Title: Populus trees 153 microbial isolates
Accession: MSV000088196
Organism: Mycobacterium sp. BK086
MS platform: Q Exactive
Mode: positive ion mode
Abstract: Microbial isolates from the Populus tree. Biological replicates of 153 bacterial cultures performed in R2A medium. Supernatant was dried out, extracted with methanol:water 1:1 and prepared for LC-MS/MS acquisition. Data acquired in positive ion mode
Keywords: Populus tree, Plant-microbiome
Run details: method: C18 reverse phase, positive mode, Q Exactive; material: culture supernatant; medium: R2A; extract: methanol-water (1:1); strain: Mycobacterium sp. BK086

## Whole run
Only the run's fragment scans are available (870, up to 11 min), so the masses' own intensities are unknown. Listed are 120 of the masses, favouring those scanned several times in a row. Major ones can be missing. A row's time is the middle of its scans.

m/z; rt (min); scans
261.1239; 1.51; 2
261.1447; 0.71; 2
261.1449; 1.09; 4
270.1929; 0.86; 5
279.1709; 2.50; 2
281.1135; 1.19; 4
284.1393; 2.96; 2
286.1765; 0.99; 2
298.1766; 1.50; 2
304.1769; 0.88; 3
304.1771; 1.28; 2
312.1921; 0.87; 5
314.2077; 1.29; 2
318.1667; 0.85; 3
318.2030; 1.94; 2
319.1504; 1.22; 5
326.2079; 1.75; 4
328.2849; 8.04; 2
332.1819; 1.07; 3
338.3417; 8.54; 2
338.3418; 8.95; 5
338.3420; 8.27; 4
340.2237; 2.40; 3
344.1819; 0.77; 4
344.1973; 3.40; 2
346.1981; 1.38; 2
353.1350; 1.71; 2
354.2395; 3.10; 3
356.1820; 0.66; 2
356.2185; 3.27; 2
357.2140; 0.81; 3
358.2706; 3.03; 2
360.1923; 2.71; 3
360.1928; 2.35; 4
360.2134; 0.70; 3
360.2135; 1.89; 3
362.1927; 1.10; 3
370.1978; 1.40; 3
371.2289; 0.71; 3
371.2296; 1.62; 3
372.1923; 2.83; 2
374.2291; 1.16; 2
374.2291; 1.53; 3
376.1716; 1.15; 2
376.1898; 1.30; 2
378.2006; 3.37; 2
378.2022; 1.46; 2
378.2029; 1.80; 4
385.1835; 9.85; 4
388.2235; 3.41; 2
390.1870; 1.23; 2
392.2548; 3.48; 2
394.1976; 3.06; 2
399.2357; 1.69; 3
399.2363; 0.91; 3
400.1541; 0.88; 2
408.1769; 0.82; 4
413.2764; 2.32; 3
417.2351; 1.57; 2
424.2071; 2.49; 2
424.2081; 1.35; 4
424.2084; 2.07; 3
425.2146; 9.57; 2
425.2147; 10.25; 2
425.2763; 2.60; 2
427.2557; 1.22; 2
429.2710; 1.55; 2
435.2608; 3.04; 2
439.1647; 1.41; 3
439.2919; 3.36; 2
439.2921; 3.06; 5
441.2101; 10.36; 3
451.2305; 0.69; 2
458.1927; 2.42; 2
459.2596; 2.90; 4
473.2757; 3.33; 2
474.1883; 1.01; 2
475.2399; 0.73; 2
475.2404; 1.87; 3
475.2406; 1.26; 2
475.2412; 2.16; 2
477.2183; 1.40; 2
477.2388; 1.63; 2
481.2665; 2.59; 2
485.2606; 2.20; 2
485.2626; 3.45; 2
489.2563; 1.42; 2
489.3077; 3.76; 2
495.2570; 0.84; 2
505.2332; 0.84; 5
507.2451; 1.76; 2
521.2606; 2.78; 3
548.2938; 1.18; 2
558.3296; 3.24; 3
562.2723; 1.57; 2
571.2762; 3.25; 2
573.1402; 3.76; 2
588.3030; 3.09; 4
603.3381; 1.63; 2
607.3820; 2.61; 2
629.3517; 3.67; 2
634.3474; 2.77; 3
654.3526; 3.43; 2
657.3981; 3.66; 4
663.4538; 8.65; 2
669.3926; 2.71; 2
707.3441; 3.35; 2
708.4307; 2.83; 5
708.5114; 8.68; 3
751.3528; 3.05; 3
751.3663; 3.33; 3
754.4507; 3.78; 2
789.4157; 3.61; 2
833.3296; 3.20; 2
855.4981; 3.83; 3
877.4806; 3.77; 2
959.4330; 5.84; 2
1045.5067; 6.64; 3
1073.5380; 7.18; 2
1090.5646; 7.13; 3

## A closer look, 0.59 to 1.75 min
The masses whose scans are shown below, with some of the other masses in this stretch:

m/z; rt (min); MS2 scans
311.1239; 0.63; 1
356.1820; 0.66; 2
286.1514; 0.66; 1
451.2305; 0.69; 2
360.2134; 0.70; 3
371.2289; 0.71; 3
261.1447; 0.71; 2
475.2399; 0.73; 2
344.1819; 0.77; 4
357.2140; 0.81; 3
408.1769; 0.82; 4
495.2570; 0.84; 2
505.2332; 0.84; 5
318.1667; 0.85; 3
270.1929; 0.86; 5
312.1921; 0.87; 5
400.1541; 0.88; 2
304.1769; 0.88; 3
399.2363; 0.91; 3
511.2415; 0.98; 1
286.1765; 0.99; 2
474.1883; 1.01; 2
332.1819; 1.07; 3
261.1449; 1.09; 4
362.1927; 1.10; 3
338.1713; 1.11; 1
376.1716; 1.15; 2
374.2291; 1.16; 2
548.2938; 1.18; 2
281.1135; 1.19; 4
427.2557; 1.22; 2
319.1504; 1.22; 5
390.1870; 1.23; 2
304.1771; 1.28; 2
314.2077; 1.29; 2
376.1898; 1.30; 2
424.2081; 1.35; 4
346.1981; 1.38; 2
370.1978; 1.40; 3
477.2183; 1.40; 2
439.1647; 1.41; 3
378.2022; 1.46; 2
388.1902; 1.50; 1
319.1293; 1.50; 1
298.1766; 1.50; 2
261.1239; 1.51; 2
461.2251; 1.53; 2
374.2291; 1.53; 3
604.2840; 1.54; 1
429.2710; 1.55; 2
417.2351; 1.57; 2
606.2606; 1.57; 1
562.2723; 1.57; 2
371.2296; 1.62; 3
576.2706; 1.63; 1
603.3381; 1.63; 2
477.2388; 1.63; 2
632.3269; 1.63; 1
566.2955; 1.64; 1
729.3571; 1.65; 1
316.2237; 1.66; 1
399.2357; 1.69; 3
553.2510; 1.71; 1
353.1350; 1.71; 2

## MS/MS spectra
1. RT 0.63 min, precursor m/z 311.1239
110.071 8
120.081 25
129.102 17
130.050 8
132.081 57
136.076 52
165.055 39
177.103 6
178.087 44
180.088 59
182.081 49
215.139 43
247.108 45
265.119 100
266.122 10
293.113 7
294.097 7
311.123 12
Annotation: C14H19N2O6+; most likely C14H18N2O6 as [M+H]+. No structure assigned. Estimated probability 0.98. Likely class: Carboxylic acids and derivatives.
Peak formulas, by exact mass:
130.050 = C5H8NO3+
132.081 = C9H10N+
136.076 = C8H10NO+
165.055 = C9H9O3+
177.103 = C10H13N2O+
178.087 = C10H12NO2+
182.081 = C9H12NO3+
247.108 = C13H15N2O3+
265.119 = C13H17N2O4+
293.113 = C14H17N2O5+
294.097 = C14H16NO6+
311.123 = C14H19N2O6+ (precursor)

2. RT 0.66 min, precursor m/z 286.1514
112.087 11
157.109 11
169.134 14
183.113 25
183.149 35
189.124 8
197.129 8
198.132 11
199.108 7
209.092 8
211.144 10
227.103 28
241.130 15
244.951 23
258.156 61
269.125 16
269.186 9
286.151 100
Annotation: The ion is C11H20N5O4+. May be an in-source fragment. Estimated probability 0.92.
Peak formulas, by exact mass:
112.087 = C5H10N3+
157.109 = C6H13N4O+
169.134 = C9H17N2O+
183.113 = C9H15N2O2+
183.149 = C10H19N2O+
189.124 = C8H17N2O3+
197.129 = C10H17N2O2+
199.108 = C9H15N2O3+
209.092 = C10H13N2O3+
227.103 = C10H15N2O4+
241.130 = C10H17N4O3+
258.156 = C10H20N5O3+
269.125 = C11H17N4O4+
286.151 = C11H20N5O4+ (precursor)

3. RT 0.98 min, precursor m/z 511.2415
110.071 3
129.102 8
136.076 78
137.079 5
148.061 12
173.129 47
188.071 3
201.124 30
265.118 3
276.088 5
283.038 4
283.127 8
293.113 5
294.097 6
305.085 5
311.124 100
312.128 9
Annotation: C23H35N4O9+; most likely C23H34N4O9 as [M+H]+. No structure assigned. Estimated probability 1.00.
Peak formulas, by exact mass:
136.076 = C8H10NO+
148.061 = C5H10NO4+
173.129 = C8H17N2O2+
201.124 = C9H17N2O3+
276.088 = C14H14NO5+
293.113 = C14H17N2O5+
294.097 = C14H16NO6+
311.124 = C14H19N2O6+

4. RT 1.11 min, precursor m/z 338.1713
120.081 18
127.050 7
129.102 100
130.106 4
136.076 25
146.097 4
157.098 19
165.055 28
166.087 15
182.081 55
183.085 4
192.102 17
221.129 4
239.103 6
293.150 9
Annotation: C16H24N3O5+; most likely C16H23N3O5 as [M+H]+. No structure assigned. Estimated probability 0.99.
Ranked candidates for C16H23N3O5 [M+H]+:
Val-Gly-Tyr, CC(C)C(N)C(=O)NCC(=O)NC(Cc1ccc(O)cc1)C(=O)O 0.45
Gly-Val-Tyr, CC(C)C(NC(=O)CN)C(=O)NC(Cc1ccc(O)cc1)C(=O)O 0.13
not listed 0.42
Peak formulas, by exact mass:
127.050 = C5H7N2O2+
136.076 = C8H10NO+
146.097 = C10H12N+
157.098 = C7H13N2O2+
165.055 = C9H9O3+
166.087 = C9H12NO2+
182.081 = C9H12NO3+
192.102 = C11H14NO2+
239.103 = C11H15N2O4+
293.150 = C15H21N2O4+

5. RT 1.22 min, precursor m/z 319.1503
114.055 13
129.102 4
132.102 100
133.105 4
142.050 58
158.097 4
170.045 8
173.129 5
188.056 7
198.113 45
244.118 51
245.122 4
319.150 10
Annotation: C13H23N2O7+; most likely C13H22N2O7 as [M+H]+. No structure assigned. Estimated probability 1.00. Likely class: Carboxylic acids and derivatives.
Peak formulas, by exact mass:
114.055 = C5H8NO2+
132.102 = C6H14NO2+
142.050 = C6H8NO3+
170.045 = C7H8NO4+
173.129 = C8H17N2O2+
188.056 = C7H10NO5+
198.113 = C10H16NO3+
244.118 = C11H18NO5+
319.150 = C13H23N2O7+ (precursor)

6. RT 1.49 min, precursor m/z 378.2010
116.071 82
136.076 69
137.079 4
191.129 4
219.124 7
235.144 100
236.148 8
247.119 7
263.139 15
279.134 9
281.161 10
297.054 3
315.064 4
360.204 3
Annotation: C19H28N3O5+; most likely C19H27N3O5 as [M+H]+. No structure assigned. Estimated probability 0.98. Likely class: Carboxylic acids and derivatives.
Ranked candidates for C19H27N3O5 [M+H]+:
Tyr-Val-Pro, CC(C)C(NC(=O)C(N)Cc1ccc(O)cc1)C(=O)N1CCCC1C(=O)O 0.47
Val-Tyr-Pro, CC(C)C(N)C(=O)NC(Cc1ccc(O)cc1)C(=O)N1CCCC1C(=O)O 0.12
not listed 0.41
Peak formulas, by exact mass:
116.071 = C5H10NO2+
136.076 = C8H10NO+
235.144 = C13H19N2O2+
263.139 = C14H19N2O3+
279.134 = C14H19N2O4+

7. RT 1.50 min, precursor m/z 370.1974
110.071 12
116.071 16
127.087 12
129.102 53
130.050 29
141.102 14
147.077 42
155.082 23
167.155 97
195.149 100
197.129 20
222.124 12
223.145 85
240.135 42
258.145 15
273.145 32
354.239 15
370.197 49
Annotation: C17H28N3O6+; most likely C17H27N3O6 as [M+H]+. No structure assigned. Estimated probability 0.91.
Peak formulas, by exact mass:
110.071 = C5H8N3+
116.071 = C5H10NO2+
127.087 = C6H11N2O+
130.050 = C5H8NO3+
141.102 = C7H13N2O+
147.077 = C5H11N2O3+
155.082 = C7H11N2O2+
167.155 = C10H19N2+
195.149 = C11H19N2O+
197.129 = C10H17N2O2+
222.124 = C11H16N3O2+
223.145 = C12H19N2O2+
240.135 = C11H18N3O3+
258.145 = C11H20N3O4+
273.145 = C12H21N2O5+
370.197 = C17H28N3O6+ (precursor)

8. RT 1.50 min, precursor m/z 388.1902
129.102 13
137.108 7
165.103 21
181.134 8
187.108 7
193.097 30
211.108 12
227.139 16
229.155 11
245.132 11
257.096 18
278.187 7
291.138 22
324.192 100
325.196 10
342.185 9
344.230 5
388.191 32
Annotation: C17H30N3O5S+; most likely C17H29N3O5S as [M+H]+. No structure assigned. Estimated probability 0.96. Likely class: Carboxylic acids and derivatives.
Peak formulas, by exact mass:
137.108 = C8H13N2+
165.103 = C9H13N2O+
181.134 = C10H17N2O+
187.108 = C8H15N2O3+
193.097 = C10H13N2O2+
211.108 = C10H15N2O3+
227.139 = C11H19N2O3+
229.155 = C11H21N2O3+
245.132 = C11H21N2O2S+
257.096 = C11H17N2O3S+
278.187 = C15H24N3O2+
291.138 = C12H23N2O4S+
324.192 = C16H26N3O4+
342.185 = C16H28N3O3S+
388.191 = C17H30N3O5S+ (precursor)

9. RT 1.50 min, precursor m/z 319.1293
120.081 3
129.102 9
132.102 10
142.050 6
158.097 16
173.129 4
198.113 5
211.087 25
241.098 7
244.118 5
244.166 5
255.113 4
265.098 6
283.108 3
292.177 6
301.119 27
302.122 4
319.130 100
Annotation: Ion formula probably C16H19N2O5+. Estimated probability 0.65.
Peak formulas, by exact mass:
132.102 = C6H14NO2+
142.050 = C6H8NO3+
158.097 = C11H12N+
198.113 = C10H16NO3+
211.087 = C13H11N2O+
241.098 = C14H13N2O2+
255.113 = C15H15N2O2+
265.098 = C16H13N2O2+
283.108 = C16H15N2O3+
301.119 = C16H17N2O4+
319.130 = C16H19N2O5+ (precursor)

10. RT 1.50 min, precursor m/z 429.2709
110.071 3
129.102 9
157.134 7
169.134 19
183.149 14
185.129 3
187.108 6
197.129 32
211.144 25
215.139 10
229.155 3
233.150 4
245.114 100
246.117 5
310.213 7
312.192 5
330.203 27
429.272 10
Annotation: The ion is C20H37N4O6+. Estimated probability 0.99.
Peak formulas, by exact mass:
157.134 = C8H17N2O+
169.134 = C9H17N2O+
183.149 = C10H19N2O+
187.108 = C8H15N2O3+
197.129 = C10H17N2O2+
211.144 = C11H19N2O2+
215.139 = C10H19N2O3+
233.150 = C10H21N2O4+
245.114 = C10H17N2O5+
310.213 = C16H28N3O3+
312.192 = C15H26N3O4+
330.203 = C15H28N3O5+
429.272 = C20H37N4O6+ (precursor)

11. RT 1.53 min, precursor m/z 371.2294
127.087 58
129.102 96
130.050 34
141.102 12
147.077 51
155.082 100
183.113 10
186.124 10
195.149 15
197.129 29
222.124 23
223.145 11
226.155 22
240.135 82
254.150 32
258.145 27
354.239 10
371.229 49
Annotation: C17H31N4O5+; most likely C17H30N4O5 as [M+H]+. No structure assigned. Estimated probability 0.98. Likely class: Polypeptides.
Peak formulas, by exact mass:
127.087 = C6H11N2O+
130.050 = C5H8NO3+
141.102 = C7H13N2O+
147.077 = C5H11N2O3+
155.082 = C7H11N2O2+
183.113 = C9H15N2O2+
186.124 = C8H16N3O2+
195.149 = C11H19N2O+
197.129 = C10H17N2O2+
222.124 = C11H16N3O2+
223.145 = C12H19N2O2+
226.155 = C11H20N3O2+
240.135 = C11H18N3O3+
254.150 = C12H20N3O3+
258.145 = C11H20N3O4+
371.229 = C17H31N4O5+ (precursor)

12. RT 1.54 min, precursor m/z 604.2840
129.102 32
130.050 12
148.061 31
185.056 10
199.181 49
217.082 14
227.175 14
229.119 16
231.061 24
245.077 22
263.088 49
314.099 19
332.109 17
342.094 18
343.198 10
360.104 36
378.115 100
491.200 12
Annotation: C25H42N5O12+; most likely C25H41N5O12 as [M+H]+. No structure assigned. Estimated probability 0.96.
Peak formulas, by exact mass:
130.050 = C5H8NO3+
148.061 = C5H10NO4+
185.056 = C7H9N2O4+
199.181 = C11H23N2O+
217.082 = C8H13N2O5+
227.175 = C12H23N2O2+
229.119 = C10H17N2O4+
231.061 = C8H11N2O6+
245.077 = C9H13N2O6+
263.088 = C9H15N2O7+
314.099 = C12H16N3O7+
332.109 = C12H18N3O8+
342.094 = C13H16N3O8+
360.104 = C13H18N3O9+
378.115 = C13H20N3O10+
491.200 = C19H31N4O11+

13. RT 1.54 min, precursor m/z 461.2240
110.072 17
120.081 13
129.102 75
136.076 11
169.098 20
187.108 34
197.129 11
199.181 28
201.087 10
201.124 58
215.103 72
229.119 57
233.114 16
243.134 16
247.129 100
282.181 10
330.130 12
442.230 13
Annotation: C19H33N4O9+; most likely C19H32N4O9 as [M+H]+. No structure assigned. Estimated probability 0.97.
Peak formulas, by exact mass:
110.072 = C5H8N3+
136.076 = C8H10NO+
169.098 = C8H13N2O2+
187.108 = C8H15N2O3+
197.129 = C10H17N2O2+
199.181 = C11H23N2O+
201.087 = C8H13N2O4+
201.124 = C9H17N2O3+
215.103 = C9H15N2O4+
229.119 = C10H17N2O4+
233.114 = C9H17N2O5+
243.134 = C11H19N2O4+
247.129 = C10H19N2O5+
282.181 = C14H24N3O3+
330.130 = C13H20N3O7+

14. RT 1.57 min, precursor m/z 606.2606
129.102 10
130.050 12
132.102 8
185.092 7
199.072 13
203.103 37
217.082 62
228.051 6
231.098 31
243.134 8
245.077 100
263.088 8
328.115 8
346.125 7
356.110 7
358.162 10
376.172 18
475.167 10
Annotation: C24H40N5O13+; most likely C24H39N5O13 as [M+H]+. No structure assigned. Estimated probability 0.96.
Peak formulas, by exact mass:
130.050 = C5H8NO3+
132.102 = C6H14NO2+
185.092 = C8H13N2O3+
199.072 = C8H11N2O4+
203.103 = C8H15N2O4+
217.082 = C8H13N2O5+
228.051 = C9H10NO6+
231.098 = C9H15N2O5+
243.134 = C11H19N2O4+
245.077 = C9H13N2O6+
263.088 = C9H15N2O7+
328.115 = C13H18N3O7+
346.125 = C13H20N3O8+
356.110 = C14H18N3O8+
358.162 = C15H24N3O7+
376.172 = C15H26N3O8+
475.167 = C18H27N4O11+

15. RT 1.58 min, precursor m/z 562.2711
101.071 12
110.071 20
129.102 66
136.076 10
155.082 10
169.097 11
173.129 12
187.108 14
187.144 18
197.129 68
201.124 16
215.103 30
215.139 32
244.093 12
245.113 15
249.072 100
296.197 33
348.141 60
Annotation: By mass alone: 173.129 C8H17N2O2+, 169.097 C8H13N2O2+, 155.082 C7H11N2O2+, 136.076 C8H10NO+, 110.071 C5H8N3+, 101.071 C4H9N2O+. No formula scored well. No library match.

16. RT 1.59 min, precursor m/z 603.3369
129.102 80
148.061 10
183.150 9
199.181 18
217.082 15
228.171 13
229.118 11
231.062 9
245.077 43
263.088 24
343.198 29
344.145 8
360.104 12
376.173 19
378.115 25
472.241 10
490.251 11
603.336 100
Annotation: C26H47N6O10+; most likely C26H46N6O10 as [M+H]+. No structure assigned. Estimated probability 0.91.
Peak formulas, by exact mass:
148.061 = C5H10NO4+
183.150 = C10H19N2O+
199.181 = C11H23N2O+
217.082 = C8H13N2O5+
228.171 = C11H22N3O2+
229.118 = C10H17N2O4+
231.062 = C8H11N2O6+
245.077 = C9H13N2O6+
263.088 = C9H15N2O7+
343.198 = C15H27N4O5+
344.145 = C14H22N3O7+
360.104 = C13H18N3O9+
376.173 = C15H26N3O8+
378.115 = C13H20N3O10+
472.241 = C20H34N5O8+
490.251 = C20H36N5O9+
603.336 = C26H47N6O10+ (precursor)

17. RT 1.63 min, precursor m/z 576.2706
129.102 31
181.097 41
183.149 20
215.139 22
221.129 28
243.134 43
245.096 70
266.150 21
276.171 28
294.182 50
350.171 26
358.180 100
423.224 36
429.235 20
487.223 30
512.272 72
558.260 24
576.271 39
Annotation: C24H42N5O9S+; most likely C24H41N5O9S as [M+H]+. No structure assigned. Estimated probability 0.98. Likely class: Polypeptides.
Peak formulas, by exact mass:
181.097 = C9H13N2O2+
183.149 = C10H19N2O+
215.139 = C10H19N2O3+
221.129 = C12H17N2O2+
243.134 = C11H19N2O4+
266.150 = C13H20N3O3+
276.171 = C15H22N3O2+
294.182 = C15H24N3O3+
350.171 = C17H24N3O5+
358.180 = C16H28N3O4S+
423.224 = C20H31N4O6+
429.235 = C19H33N4O7+
487.223 = C21H35N4O7S+
512.272 = C23H38N5O8+
558.260 = C24H40N5O8S+
576.271 = C24H42N5O9S+ (precursor)

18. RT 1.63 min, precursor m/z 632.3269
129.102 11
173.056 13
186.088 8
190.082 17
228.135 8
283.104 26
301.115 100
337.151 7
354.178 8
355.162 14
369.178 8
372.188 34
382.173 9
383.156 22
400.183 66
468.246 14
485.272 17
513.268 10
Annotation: C26H46N7O11+; most likely C26H45N7O11 as [M+H]+. No structure assigned. Estimated probability 0.91.
Peak formulas, by exact mass:
173.056 = C6H9N2O4+
186.088 = C7H12N3O3+
190.082 = C6H12N3O4+
228.135 = C10H18N3O3+
283.104 = C11H15N4O5+
301.115 = C11H17N4O6+
337.151 = C15H21N4O5+
354.178 = C15H24N5O5+
355.162 = C15H23N4O6+
369.178 = C16H25N4O6+
372.188 = C15H26N5O6+
382.173 = C16H24N5O6+
400.183 = C16H26N5O7+
513.268 = C22H37N6O8+

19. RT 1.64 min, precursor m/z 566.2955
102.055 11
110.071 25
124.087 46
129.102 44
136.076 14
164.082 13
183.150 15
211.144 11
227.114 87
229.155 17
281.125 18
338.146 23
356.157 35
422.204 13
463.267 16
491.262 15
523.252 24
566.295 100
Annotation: Losses from the precursor: C2H5NO2 to 491.262. By mass alone: 136.076 C8H10NO+, 124.087 C6H10N3+, 110.071 C5H8N3+, 102.055 C4H8NO2+. Formula candidates: C28H41N5NaO6+ 0.14. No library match.

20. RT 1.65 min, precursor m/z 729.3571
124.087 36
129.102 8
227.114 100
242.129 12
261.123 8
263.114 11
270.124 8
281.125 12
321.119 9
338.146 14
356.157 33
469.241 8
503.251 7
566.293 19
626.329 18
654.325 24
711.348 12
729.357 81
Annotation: C34H49N8O10+; most likely C34H48N8O10 as [M+H]+. No structure assigned. Estimated probability 0.98. Likely class: Polypeptides.
Peak formulas, by exact mass:
124.087 = C6H10N3+
227.114 = C9H15N4O3+
242.129 = C14H16N3O+
261.123 = C14H17N2O3+
263.114 = C12H15N4O3+
270.124 = C15H16N3O2+
338.146 = C14H20N5O5+
356.157 = C14H22N5O6+
469.241 = C20H33N6O7+
566.293 = C25H40N7O8+
626.329 = C31H44N7O7+
654.325 = C32H44N7O8+
711.348 = C34H47N8O9+
729.357 = C34H49N8O10+ (precursor)

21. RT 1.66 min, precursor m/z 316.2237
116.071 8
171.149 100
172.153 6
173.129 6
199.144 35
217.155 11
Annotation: C15H30N3O4+; most likely C15H29N3O4 as [M+H]+. No structure assigned. Estimated probability 1.00.
Ranked candidates for C15H29N3O4 [M+H]+:
CC(C)C(N)C(=O)NC(C(=O)NC(C(=O)O)C(C)C)C(C)C 0.46
not listed 0.54
Peak formulas, by exact mass:
116.071 = C5H10NO2+
171.149 = C9H19N2O+
173.129 = C8H17N2O2+
199.144 = C10H19N2O2+
217.155 = C10H21N2O3+

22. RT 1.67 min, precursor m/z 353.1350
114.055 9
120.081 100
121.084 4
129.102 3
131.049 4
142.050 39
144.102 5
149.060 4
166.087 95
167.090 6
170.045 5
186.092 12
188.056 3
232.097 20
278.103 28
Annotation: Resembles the [M+H]+ spectrum of Glutamylphenylalanine (NC(CCC(=O)NC(Cc1ccccc1)C(=O)O)C(=O)O, m/z 295.1288); the precursor differs by +C2H2O2. Ion C16H21N2O7+, neutral C16H20N2O7. The scaffold is a hypothesis.
Peak formulas, by exact mass:
114.055 = C5H8NO2+
131.049 = C9H7O+
142.050 = C6H8NO3+
149.060 = C9H9O2+
166.087 = C9H12NO2+
186.092 = C12H12NO+
188.056 = C7H10NO5+
232.097 = C13H14NO3+
278.103 = C14H16NO5+

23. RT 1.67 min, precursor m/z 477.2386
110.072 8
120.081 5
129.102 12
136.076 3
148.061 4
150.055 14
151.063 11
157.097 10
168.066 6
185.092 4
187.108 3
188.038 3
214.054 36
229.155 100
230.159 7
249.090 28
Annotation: The ion is C20H37N4O7S+. Estimated probability 0.95. Likely class: Polypeptides.
Peak formulas, by exact mass:
110.072 = C5H8N3+
150.055 = C8H8NO2+
151.063 = C8H9NO2+•
157.097 = C7H13N2O2+
168.066 = C8H10NO3+
185.092 = C8H13N2O3+
214.054 = C9H12NO3S+
229.155 = C11H21N2O3+

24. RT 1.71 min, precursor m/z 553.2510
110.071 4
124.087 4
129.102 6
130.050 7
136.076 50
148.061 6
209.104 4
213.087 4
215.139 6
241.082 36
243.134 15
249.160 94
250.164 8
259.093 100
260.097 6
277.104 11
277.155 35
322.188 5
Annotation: C25H37N4O10+; most likely C25H36N4O10 as [M+H]+. No structure assigned. Estimated probability 1.00. Likely class: Polypeptides.
Peak formulas, by exact mass:
110.071 = C5H8N3+
124.087 = C6H10N3+
130.050 = C5H8NO3+
136.076 = C8H10NO+
148.061 = C5H10NO4+
209.104 = C9H13N4O2+
213.087 = C9H13N2O4+
215.139 = C10H19N2O3+
241.082 = C10H13N2O5+
243.134 = C11H19N2O4+
249.160 = C14H21N2O2+
259.093 = C10H15N2O6+
277.104 = C10H17N2O7+
277.155 = C15H21N2O3+

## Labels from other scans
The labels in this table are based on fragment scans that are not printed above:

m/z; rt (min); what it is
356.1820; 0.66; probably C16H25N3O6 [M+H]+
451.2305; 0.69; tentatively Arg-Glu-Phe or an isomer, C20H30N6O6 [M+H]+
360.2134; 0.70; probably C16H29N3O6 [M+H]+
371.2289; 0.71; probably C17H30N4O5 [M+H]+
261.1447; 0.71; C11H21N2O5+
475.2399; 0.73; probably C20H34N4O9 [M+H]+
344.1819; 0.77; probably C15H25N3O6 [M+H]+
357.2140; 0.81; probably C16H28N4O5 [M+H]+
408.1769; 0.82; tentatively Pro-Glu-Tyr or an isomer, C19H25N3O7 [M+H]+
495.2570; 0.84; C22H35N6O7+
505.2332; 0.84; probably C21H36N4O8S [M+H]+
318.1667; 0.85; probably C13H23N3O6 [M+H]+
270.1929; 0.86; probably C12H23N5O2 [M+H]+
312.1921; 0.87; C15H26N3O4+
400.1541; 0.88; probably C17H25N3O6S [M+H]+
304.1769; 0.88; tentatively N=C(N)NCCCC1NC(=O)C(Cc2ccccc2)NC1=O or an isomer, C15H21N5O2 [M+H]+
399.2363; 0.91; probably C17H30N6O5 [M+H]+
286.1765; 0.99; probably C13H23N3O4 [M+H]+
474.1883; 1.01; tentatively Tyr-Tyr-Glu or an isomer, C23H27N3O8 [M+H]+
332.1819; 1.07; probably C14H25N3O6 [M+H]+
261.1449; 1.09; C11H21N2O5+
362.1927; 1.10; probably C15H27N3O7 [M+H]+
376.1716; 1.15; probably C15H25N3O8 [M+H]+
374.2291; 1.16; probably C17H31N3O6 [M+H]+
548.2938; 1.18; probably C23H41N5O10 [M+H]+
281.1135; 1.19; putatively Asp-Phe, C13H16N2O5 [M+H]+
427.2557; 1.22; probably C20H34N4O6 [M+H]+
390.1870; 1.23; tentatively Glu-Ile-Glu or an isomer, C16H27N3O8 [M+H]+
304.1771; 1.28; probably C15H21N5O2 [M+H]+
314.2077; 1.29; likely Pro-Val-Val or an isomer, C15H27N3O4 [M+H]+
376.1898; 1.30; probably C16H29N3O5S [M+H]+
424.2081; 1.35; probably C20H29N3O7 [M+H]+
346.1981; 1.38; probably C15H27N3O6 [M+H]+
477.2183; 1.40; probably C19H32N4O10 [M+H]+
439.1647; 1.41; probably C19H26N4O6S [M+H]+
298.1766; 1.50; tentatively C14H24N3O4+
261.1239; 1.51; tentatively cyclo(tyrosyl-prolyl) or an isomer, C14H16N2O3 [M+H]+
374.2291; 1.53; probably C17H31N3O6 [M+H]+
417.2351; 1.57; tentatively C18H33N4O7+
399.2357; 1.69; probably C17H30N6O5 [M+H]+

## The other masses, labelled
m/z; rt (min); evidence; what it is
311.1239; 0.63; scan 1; probably C14H18N2O6 [M+H]+
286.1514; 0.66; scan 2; probably C11H20N5O4+
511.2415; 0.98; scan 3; probably C23H34N4O9 [M+H]+
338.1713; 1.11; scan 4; probably C16H23N3O5 [M+H]+
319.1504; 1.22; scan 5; probably C13H22N2O7 [M+H]+
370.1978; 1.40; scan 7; probably C17H27N3O6 [M+H]+
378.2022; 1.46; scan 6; probably C19H27N3O5 [M+H]+
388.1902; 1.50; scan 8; probably C17H29N3O5S [M+H]+
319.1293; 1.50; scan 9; tentatively C16H19N2O5+
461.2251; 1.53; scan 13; probably C19H32N4O9 [M+H]+
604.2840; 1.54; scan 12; probably C25H41N5O12 [M+H]+
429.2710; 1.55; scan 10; C20H37N4O6+
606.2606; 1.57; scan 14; probably C24H39N5O13 [M+H]+
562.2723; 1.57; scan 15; unknown
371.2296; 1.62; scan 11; probably C17H30N4O5 [M+H]+
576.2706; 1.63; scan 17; probably C24H41N5O9S [M+H]+
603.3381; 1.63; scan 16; probably C26H46N6O10 [M+H]+
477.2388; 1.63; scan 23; C20H37N4O7S+
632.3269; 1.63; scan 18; probably C26H45N7O11 [M+H]+
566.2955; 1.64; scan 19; unknown
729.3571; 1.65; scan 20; probably C34H48N8O10 [M+H]+
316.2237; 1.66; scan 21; probably C15H29N3O4 [M+H]+
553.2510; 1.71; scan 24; probably C25H36N4O10 [M+H]+
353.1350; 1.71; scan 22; probably C16H20N2O7 [M+H]+